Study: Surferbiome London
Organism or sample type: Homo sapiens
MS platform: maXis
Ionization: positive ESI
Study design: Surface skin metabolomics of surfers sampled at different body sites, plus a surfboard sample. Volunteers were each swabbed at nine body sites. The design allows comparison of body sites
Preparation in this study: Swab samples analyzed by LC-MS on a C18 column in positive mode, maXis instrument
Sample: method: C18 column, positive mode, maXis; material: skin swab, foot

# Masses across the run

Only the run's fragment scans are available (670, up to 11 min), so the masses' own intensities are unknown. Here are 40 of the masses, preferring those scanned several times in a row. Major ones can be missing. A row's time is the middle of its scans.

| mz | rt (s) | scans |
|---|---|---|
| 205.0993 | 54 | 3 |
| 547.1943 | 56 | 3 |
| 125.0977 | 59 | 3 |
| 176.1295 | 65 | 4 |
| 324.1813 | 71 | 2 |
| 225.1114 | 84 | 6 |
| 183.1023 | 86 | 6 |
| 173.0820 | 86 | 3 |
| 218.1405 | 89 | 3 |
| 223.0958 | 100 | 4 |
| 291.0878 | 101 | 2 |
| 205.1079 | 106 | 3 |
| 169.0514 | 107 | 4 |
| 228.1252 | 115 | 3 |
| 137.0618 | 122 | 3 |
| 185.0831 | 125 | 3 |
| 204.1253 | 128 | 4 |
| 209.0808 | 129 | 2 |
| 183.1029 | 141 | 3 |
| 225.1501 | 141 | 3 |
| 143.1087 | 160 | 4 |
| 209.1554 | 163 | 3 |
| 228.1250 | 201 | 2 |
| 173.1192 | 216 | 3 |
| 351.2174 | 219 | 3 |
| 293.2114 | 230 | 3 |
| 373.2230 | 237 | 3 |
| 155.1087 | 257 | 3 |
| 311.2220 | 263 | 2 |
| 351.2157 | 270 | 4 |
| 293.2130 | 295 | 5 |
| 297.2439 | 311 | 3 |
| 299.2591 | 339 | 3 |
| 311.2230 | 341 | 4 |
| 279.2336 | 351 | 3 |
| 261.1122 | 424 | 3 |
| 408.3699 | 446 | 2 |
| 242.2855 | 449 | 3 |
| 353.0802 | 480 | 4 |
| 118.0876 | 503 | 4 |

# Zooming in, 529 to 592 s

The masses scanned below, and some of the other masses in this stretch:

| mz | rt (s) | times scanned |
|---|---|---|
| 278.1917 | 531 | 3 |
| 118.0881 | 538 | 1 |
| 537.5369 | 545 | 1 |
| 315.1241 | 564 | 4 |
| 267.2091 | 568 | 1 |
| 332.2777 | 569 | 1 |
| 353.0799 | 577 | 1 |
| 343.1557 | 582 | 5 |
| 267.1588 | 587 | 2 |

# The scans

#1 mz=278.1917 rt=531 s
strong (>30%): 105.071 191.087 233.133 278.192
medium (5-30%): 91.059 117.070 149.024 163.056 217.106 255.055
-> Precursor loses C2H7N to 233.133. Fragments with one fitting formula: 117.070 C9H9+.

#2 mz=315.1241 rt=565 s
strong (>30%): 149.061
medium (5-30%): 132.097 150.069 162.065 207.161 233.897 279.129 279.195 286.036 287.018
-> Best ion formula, uncertain: C18H19O5+. A better scan would help confirm this.

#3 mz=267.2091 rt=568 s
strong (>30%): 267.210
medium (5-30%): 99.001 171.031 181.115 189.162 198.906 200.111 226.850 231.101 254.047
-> Precursor loses C6H6 to 189.162.

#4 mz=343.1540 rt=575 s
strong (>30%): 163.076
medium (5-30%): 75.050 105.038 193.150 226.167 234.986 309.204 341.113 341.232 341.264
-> The ion is C20H23O5+.

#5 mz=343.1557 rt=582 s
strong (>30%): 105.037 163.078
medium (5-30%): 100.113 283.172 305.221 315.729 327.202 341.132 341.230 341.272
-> Best ion formula, uncertain: C20H23O5+. Some main peaks are unassigned, so the spectrum may be mixed.

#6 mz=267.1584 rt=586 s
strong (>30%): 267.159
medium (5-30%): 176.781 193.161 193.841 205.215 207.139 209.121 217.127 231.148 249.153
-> Best ion formula, uncertain: C15H23O4+. A better scan would help confirm this.

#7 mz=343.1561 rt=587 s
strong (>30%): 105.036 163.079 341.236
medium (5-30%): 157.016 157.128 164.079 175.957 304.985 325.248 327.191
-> The ion is C20H23O5+. A better scan would help confirm this. Some main peaks are unassigned, so the spectrum may be mixed.

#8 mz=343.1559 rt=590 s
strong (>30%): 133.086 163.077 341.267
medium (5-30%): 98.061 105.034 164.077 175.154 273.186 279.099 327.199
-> The ion is C20H23O5+. A better scan would help confirm this. Some main peaks are unassigned, so the spectrum may be mixed.

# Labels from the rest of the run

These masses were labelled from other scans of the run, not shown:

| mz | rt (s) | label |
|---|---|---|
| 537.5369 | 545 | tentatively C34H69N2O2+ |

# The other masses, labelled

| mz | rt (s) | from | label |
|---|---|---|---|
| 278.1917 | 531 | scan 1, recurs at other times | unlabelled (perhaps background, or a peak's tail) |
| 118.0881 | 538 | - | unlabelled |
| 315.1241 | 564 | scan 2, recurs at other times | tentatively C18H19O5+ (perhaps background, or a peak's tail) |
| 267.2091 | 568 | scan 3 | unlabelled |
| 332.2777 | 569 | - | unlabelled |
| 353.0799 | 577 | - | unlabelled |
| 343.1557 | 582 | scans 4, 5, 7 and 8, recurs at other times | probably C20H23O5+ (perhaps background, or a peak's tail) |
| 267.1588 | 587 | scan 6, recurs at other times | tentatively C15H23O4+ (perhaps background, or a peak's tail) |